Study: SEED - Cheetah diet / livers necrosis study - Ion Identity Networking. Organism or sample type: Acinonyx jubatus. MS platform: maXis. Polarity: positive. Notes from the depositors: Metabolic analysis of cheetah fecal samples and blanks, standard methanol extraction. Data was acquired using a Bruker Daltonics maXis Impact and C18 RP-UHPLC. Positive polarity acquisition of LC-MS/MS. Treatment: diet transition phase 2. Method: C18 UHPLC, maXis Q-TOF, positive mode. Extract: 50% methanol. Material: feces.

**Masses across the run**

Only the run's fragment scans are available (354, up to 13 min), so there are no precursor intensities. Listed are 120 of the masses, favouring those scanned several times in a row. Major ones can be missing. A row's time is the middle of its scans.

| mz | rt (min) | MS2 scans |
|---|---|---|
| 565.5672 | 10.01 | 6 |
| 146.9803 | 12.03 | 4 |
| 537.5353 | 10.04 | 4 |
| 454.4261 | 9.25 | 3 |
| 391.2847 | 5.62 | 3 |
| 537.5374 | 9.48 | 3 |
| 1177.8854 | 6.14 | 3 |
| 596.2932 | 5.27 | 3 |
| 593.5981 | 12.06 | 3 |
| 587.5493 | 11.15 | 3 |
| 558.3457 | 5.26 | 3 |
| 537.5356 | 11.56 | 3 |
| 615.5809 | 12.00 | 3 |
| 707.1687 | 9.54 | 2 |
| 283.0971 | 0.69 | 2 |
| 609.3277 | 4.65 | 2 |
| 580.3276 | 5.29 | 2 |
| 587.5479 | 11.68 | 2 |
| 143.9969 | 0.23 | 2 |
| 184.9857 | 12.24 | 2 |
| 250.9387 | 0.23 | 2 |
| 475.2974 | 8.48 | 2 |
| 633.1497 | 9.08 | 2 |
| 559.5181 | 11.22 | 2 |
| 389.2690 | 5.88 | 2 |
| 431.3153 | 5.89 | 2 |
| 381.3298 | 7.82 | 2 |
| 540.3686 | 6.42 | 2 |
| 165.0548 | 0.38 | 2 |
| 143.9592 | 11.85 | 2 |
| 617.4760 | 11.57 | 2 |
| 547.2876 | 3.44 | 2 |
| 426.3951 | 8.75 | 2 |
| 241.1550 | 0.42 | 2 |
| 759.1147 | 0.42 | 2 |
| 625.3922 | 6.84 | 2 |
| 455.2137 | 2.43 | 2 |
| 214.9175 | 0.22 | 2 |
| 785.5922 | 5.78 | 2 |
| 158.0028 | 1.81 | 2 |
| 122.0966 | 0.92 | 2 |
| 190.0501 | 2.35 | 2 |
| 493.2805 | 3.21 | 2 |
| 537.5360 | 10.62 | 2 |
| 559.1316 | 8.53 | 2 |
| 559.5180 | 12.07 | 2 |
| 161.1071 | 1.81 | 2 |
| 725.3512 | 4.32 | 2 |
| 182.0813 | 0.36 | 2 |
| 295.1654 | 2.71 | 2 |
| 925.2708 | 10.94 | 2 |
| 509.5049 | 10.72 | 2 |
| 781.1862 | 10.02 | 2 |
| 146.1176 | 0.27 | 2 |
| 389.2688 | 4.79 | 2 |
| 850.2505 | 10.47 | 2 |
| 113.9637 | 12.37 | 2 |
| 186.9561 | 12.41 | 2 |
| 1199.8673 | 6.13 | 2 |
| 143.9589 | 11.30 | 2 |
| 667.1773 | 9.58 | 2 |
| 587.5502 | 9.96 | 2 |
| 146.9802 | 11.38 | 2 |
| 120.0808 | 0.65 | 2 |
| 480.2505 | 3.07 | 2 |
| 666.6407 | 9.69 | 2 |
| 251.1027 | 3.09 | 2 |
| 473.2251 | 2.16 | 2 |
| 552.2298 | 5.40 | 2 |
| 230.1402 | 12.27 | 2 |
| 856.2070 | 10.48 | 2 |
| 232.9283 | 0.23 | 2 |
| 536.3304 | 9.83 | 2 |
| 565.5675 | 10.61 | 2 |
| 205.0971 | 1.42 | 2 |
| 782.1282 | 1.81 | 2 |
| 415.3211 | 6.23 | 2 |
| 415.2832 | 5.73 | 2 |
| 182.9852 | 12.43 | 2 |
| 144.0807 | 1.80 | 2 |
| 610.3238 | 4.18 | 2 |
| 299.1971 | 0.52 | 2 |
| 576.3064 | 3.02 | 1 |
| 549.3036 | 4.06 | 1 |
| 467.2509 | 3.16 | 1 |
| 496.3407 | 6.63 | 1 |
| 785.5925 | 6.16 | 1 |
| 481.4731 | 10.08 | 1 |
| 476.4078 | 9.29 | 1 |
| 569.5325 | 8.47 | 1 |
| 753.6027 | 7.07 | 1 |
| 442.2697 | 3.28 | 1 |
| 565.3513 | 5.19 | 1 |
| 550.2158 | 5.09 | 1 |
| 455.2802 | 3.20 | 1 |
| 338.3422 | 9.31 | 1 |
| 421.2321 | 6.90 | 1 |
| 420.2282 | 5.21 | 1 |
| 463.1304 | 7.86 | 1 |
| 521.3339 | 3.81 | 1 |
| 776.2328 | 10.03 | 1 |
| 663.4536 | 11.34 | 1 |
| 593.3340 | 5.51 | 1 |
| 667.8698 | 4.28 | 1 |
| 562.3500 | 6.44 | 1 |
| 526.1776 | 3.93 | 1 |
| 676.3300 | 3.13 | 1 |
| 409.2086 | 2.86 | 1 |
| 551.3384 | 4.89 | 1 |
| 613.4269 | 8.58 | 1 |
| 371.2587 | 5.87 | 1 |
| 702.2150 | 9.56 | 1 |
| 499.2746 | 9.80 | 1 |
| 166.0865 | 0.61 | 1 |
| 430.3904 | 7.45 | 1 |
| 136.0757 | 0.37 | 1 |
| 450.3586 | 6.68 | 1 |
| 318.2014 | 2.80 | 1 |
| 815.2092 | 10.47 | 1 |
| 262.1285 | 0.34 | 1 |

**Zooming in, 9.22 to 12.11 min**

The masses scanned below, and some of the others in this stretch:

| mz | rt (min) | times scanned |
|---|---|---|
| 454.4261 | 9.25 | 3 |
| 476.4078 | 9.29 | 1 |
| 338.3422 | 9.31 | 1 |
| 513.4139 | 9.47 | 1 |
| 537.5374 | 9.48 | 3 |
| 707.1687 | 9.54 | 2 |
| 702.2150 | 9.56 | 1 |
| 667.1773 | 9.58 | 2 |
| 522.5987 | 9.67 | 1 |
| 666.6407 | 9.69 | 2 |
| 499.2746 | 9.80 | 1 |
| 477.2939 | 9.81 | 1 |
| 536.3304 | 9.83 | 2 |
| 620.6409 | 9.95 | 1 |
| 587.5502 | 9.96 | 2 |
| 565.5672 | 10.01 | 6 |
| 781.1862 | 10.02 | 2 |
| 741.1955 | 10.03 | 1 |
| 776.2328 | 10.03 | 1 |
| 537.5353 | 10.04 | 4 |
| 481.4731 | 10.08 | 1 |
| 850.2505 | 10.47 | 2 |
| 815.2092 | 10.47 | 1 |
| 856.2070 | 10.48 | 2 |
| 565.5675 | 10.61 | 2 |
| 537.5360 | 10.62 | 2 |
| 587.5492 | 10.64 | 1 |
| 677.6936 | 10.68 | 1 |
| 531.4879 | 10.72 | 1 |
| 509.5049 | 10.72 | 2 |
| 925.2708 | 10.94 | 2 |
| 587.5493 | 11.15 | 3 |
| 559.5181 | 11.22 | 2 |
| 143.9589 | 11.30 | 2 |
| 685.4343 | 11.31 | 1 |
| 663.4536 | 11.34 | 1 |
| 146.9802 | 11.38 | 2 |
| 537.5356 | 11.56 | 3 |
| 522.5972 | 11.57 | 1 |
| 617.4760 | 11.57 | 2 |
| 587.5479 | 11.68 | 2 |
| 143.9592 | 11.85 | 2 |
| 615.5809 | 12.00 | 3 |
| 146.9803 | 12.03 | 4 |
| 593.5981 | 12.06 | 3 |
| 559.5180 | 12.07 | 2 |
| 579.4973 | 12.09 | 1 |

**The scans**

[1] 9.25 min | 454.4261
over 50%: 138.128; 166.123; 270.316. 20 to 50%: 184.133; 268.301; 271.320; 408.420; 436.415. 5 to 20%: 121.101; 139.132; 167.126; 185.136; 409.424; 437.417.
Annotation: Mass differences fit H2O to 436.415, CH2O2 to 408.420. [M+H]+ of C28H55NO3; a weak lead is 10-(octadecylamino)-10-oxodecanoic acid, CCCCCCCCCCCCCCCCCCNC(=O)CCCCCCCCC(=O)O or something close to it. Likely class: Fatty Acyls.

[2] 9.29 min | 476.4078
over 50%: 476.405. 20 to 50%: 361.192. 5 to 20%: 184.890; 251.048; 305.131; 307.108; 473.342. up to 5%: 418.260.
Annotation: Appears at about the same time as scan 1, and the two masses fit one molecule, C28H55NO3, as [M+H]+ there and [M+Na]+ here. The ion is then C28H55NNaO3+.

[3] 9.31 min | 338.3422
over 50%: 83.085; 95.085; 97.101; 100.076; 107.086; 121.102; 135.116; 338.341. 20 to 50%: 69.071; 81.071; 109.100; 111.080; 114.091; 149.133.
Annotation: Ion C22H44NO+, likely [M+H]+ of C22H43NO; structure open. Likely class: Fatty Acyls.

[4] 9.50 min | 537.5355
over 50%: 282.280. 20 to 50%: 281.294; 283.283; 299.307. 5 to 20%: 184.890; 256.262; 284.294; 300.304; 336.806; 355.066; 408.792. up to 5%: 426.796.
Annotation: [M+H]+ of C34H68N2O2; a weak lead is N-[2-(hexadecanoylamino)ethyl]hexadecanamide, CCCCCCCCCCCCCCCC(=O)NCCNC(=O)CCCCCCCCCCCCCCC or something close to it. Likely class: Fatty Acyls.

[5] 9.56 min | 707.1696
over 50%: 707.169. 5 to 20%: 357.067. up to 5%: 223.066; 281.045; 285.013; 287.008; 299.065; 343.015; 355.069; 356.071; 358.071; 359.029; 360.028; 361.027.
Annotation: Likely siloxane background ion. A better scan would help confirm this.

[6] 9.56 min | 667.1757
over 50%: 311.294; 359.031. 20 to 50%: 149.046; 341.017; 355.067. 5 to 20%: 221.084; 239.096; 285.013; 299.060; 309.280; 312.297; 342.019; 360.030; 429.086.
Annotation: Likely siloxane background ion.

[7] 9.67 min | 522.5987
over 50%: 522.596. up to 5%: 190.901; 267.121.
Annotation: Best ion formula, uncertain: C36H76N+. A better scan would help confirm this.

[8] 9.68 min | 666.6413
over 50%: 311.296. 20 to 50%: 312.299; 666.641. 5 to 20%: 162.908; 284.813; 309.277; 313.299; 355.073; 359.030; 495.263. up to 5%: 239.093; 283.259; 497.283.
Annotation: Likely siloxane background ion. A better scan would help confirm this.

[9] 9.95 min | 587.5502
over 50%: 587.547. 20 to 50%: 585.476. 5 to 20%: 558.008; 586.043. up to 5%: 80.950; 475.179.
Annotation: Composition C36H72N2NaO2+; not identified further. This ion alone may not settle the call.

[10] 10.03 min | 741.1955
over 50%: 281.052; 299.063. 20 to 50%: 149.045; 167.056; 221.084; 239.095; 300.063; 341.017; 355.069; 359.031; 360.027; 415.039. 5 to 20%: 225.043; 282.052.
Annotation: Low-mass fragments fit 149.045 C5H9O5+. No formula scored well. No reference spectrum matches.

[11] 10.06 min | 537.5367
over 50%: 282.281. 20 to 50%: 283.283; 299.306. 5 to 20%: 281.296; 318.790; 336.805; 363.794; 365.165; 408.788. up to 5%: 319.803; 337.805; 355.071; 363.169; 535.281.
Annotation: Composition C34H69N2O2+; not identified further. A better scan would help confirm this.

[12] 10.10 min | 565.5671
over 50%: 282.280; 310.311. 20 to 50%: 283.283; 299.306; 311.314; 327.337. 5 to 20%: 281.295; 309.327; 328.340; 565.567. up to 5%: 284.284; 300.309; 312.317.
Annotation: [M+H]+ of C36H72N2O2; probably N-[2-(hexadecanoylamino)ethyl]octadecanamide, CCCCCCCCCCCCCCCCCC(=O)NCCNC(=O)CCCCCCCCCCCCCCC or a near isomer. Likely class: Fatty Acyls.

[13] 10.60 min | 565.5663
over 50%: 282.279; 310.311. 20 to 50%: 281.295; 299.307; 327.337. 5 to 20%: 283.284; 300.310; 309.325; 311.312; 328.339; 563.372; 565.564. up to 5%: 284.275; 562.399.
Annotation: [M+H]+ of C36H72N2O2; probably N-[2-(hexadecanoylamino)ethyl]octadecanamide, CCCCCCCCCCCCCCCCCC(=O)NCCNC(=O)CCCCCCCCCCCCCCC or a near isomer. Likely class: Fatty Acyls.

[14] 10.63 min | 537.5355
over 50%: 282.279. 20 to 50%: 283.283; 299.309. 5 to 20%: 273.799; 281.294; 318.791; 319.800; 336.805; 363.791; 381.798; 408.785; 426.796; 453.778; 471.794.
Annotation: [M+H]+ of C34H68N2O2; a weak lead is N-[2-(hexadecanoylamino)ethyl]hexadecanamide, CCCCCCCCCCCCCCCC(=O)NCCNC(=O)CCCCCCCCCCCCCCC or something close to it.

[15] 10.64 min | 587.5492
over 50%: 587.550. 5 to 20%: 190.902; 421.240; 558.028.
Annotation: Appears at about the same time as scan 13, and together they fit one molecule, C36H72N2O2, as [M+H]+ there and [M+Na]+ here. That would make the ion C36H72N2NaO2+.

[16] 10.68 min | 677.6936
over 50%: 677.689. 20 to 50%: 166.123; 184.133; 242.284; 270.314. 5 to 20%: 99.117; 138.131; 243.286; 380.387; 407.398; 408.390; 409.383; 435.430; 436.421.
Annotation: Low-mass fragments fit 166.123 C10H16NO+, 99.117 C7H15+. No formula scored well. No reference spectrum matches.

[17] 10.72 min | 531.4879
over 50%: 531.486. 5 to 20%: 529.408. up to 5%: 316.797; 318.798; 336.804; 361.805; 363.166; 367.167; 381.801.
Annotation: Composition C32H64N2NaO2+; not identified further. This ion alone may not settle the call.

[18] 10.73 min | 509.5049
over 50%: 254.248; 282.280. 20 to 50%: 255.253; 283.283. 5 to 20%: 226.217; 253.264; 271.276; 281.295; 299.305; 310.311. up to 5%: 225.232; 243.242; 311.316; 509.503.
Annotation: [M+H]+ of C32H64N2O2; a weak lead is N-[2-(tetradecanoylamino)ethyl]hexadecanamide, CCCCCCCCCCCCCCCC(=O)NCCNC(=O)CCCCCCCCCCCCC or something close to it. Likely class: Fatty Acyls.

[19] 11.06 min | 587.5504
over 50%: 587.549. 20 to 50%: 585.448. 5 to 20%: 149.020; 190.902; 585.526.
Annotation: Likely inorganic or metal-containing ion. A better scan would help confirm this.

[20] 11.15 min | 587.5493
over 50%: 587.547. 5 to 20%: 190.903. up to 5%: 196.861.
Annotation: Likely inorganic or metal-containing ion. A better scan would help confirm this.

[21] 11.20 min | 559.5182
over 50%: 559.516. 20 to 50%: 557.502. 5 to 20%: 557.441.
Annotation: Likely inorganic or metal-containing ion. A better scan would help confirm this.

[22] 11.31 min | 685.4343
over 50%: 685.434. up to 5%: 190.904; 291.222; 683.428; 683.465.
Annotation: Composition C42H63NaO4P+; not identified further. This ion alone may not settle the call.

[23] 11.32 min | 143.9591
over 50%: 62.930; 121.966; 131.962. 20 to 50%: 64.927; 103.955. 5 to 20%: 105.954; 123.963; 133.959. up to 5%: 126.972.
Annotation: Likely inorganic or metal-containing ion.

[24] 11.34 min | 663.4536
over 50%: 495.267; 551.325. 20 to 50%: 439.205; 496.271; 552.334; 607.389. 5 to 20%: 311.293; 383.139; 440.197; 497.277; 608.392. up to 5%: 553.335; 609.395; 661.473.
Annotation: Neutral formula C42H63O4P ([M+H]+); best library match Tris(2,4-di-tert-butylphenyl)phosphate, SMILES CC(C)(C)c1ccc(OP(=O)(Oc2ccc(C(C)(C)C)cc2C(C)(C)C)Oc2ccc(C(C)(C)C)cc2C(C)(C)C)c(C(C)(C)C)c1. Compound class: Organic phosphoric acids and derivatives.

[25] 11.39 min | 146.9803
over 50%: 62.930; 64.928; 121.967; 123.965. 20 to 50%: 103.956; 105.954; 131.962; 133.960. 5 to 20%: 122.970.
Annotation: Likely inorganic or metal-containing ion.

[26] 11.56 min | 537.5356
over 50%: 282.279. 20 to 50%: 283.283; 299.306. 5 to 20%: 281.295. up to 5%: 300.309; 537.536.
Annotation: [M+H]+ of C34H68N2O2; a weak lead is N-[2-(hexadecanoylamino)ethyl]hexadecanamide, CCCCCCCCCCCCCCCC(=O)NCCNC(=O)CCCCCCCCCCCCCCC or something close to it. Likely class: Fatty Acyls.

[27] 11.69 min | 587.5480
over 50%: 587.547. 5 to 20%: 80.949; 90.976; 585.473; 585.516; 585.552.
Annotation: Likely inorganic or metal-containing ion.

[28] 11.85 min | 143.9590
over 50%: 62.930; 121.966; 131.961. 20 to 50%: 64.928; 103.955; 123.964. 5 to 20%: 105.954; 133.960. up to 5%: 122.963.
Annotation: Likely inorganic or metal-containing ion.

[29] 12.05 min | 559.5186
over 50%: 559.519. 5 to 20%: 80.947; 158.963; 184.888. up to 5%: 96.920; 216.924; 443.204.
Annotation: Likely inorganic or metal-containing ion.

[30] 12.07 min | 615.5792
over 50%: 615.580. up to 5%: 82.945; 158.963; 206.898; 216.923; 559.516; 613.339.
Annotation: Likely inorganic or metal-containing ion.

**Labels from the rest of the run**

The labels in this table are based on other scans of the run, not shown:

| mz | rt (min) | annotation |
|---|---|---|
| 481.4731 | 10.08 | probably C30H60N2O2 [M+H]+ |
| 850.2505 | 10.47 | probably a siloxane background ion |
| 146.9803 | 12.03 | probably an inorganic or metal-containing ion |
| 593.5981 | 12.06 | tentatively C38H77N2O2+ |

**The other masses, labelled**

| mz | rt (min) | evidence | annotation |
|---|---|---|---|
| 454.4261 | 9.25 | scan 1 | tentatively 10-(octadecylamino)-10-oxodecanoic acid or an isomer, C28H55NO3 [M+H]+, usually a lab contaminant |
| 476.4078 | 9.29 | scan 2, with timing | probably [M+Na]+ of the molecule that gives 454.4261 (tentatively 10-(octadecylamino)-10-oxodecanoic acid or an isomer), usually a lab contaminant |
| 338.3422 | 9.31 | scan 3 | probably C22H43NO [M+H]+ |
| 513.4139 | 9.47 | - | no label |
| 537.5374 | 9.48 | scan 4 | tentatively N-[2-(hexadecanoylamino)ethyl]hexadecanamide or an isomer, C34H68N2O2 [M+H]+, usually a lab contaminant |
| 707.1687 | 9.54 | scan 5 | probably a siloxane background ion |
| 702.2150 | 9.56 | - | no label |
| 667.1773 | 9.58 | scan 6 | probably a siloxane background ion |
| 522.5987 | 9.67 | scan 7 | tentatively C36H76N+ |
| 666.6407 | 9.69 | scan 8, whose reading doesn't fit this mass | no label |
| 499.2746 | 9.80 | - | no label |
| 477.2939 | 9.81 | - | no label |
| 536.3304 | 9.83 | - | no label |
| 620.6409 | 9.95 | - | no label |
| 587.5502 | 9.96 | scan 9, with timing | probably [M+Na]+ of the molecule that gives 565.5672 (likely N-[2-(hexadecanoylamino)ethyl]octadecanamide or an isomer), usually a lab contaminant |
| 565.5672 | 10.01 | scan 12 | likely N-[2-(hexadecanoylamino)ethyl]octadecanamide or an isomer, C36H72N2O2 [M+H]+, usually a lab contaminant |
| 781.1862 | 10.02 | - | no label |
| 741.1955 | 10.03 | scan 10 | no label |
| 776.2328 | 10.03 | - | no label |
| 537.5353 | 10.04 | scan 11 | probably C34H69N2O2+ |
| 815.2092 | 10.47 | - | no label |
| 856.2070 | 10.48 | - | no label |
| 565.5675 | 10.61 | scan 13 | likely N-[2-(hexadecanoylamino)ethyl]octadecanamide or an isomer, C36H72N2O2 [M+H]+, usually a lab contaminant |
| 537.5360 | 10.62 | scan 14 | tentatively N-[2-(hexadecanoylamino)ethyl]hexadecanamide or an isomer, C34H68N2O2 [M+H]+, usually a lab contaminant |
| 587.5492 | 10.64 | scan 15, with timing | probably [M+Na]+ of the molecule that gives 565.5675 (likely N-[2-(hexadecanoylamino)ethyl]octadecanamide or an isomer), usually a lab contaminant |
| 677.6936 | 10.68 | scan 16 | no label |
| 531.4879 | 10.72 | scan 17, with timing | probably [M+Na]+ of the molecule that gives 509.5049 (C32H64N2O2), usually a lab contaminant |
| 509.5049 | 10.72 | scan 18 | tentatively N-[2-(tetradecanoylamino)ethyl]hexadecanamide or an isomer, C32H64N2O2 [M+H]+, usually a lab contaminant |
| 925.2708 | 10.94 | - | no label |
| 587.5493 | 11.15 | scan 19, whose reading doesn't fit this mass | no label |
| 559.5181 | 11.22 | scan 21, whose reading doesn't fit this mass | no label |
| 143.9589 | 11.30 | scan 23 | probably an inorganic or metal-containing ion |
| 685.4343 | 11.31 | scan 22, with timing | probably [M+Na]+ of the molecule that gives 663.4536 (putatively Tris(2,4-di-tert-butylphenyl)phosphate), usually a lab contaminant |
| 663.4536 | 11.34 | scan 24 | putatively Tris(2,4-di-tert-butylphenyl)phosphate, C42H63O4P [M+H]+, usually a lab contaminant |
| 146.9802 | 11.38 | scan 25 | probably an inorganic or metal-containing ion |
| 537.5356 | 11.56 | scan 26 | tentatively N-[2-(hexadecanoylamino)ethyl]hexadecanamide or an isomer, C34H68N2O2 [M+H]+, usually a lab contaminant |
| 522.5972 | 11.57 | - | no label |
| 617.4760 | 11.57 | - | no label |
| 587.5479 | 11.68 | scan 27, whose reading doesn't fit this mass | no label |
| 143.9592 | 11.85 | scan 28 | probably an inorganic or metal-containing ion |
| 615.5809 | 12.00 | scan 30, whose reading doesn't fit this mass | no label |
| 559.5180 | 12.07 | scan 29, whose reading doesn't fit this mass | no label |
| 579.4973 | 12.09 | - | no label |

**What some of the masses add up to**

- At 9.25 min, 2 masses probably come from one molecule, tentatively 10-(octadecylamino)-10-oxodecanoic acid or an isomer (C28H55NO3), usually a lab contaminant: 454.4261 [M+H]+ and 476.4078 [M+Na]+.
- At 10.01 min, 2 masses probably come from one molecule, likely N-[2-(hexadecanoylamino)ethyl]octadecanamide or an isomer (C36H72N2O2), usually a lab contaminant: 565.5672 [M+H]+ and 587.5502 [M+Na]+.
- At 10.61 min, 2 masses probably come from one molecule, likely N-[2-(hexadecanoylamino)ethyl]octadecanamide or an isomer (C36H72N2O2), usually a lab contaminant: 565.5675 [M+H]+ and 587.5492 [M+Na]+.
- At 10.72 min, 2 masses probably come from one molecule, tentatively N-[2-(tetradecanoylamino)ethyl]hexadecanamide or an isomer (C32H64N2O2), usually a lab contaminant: 509.5049 [M+H]+ and 531.4879 [M+Na]+.
- At 11.34 min, 2 masses probably come from one molecule, putatively Tris(2,4-di-tert-butylphenyl)phosphate (C42H63O4P), usually a lab contaminant: 663.4536 [M+H]+ and 685.4343 [M+Na]+.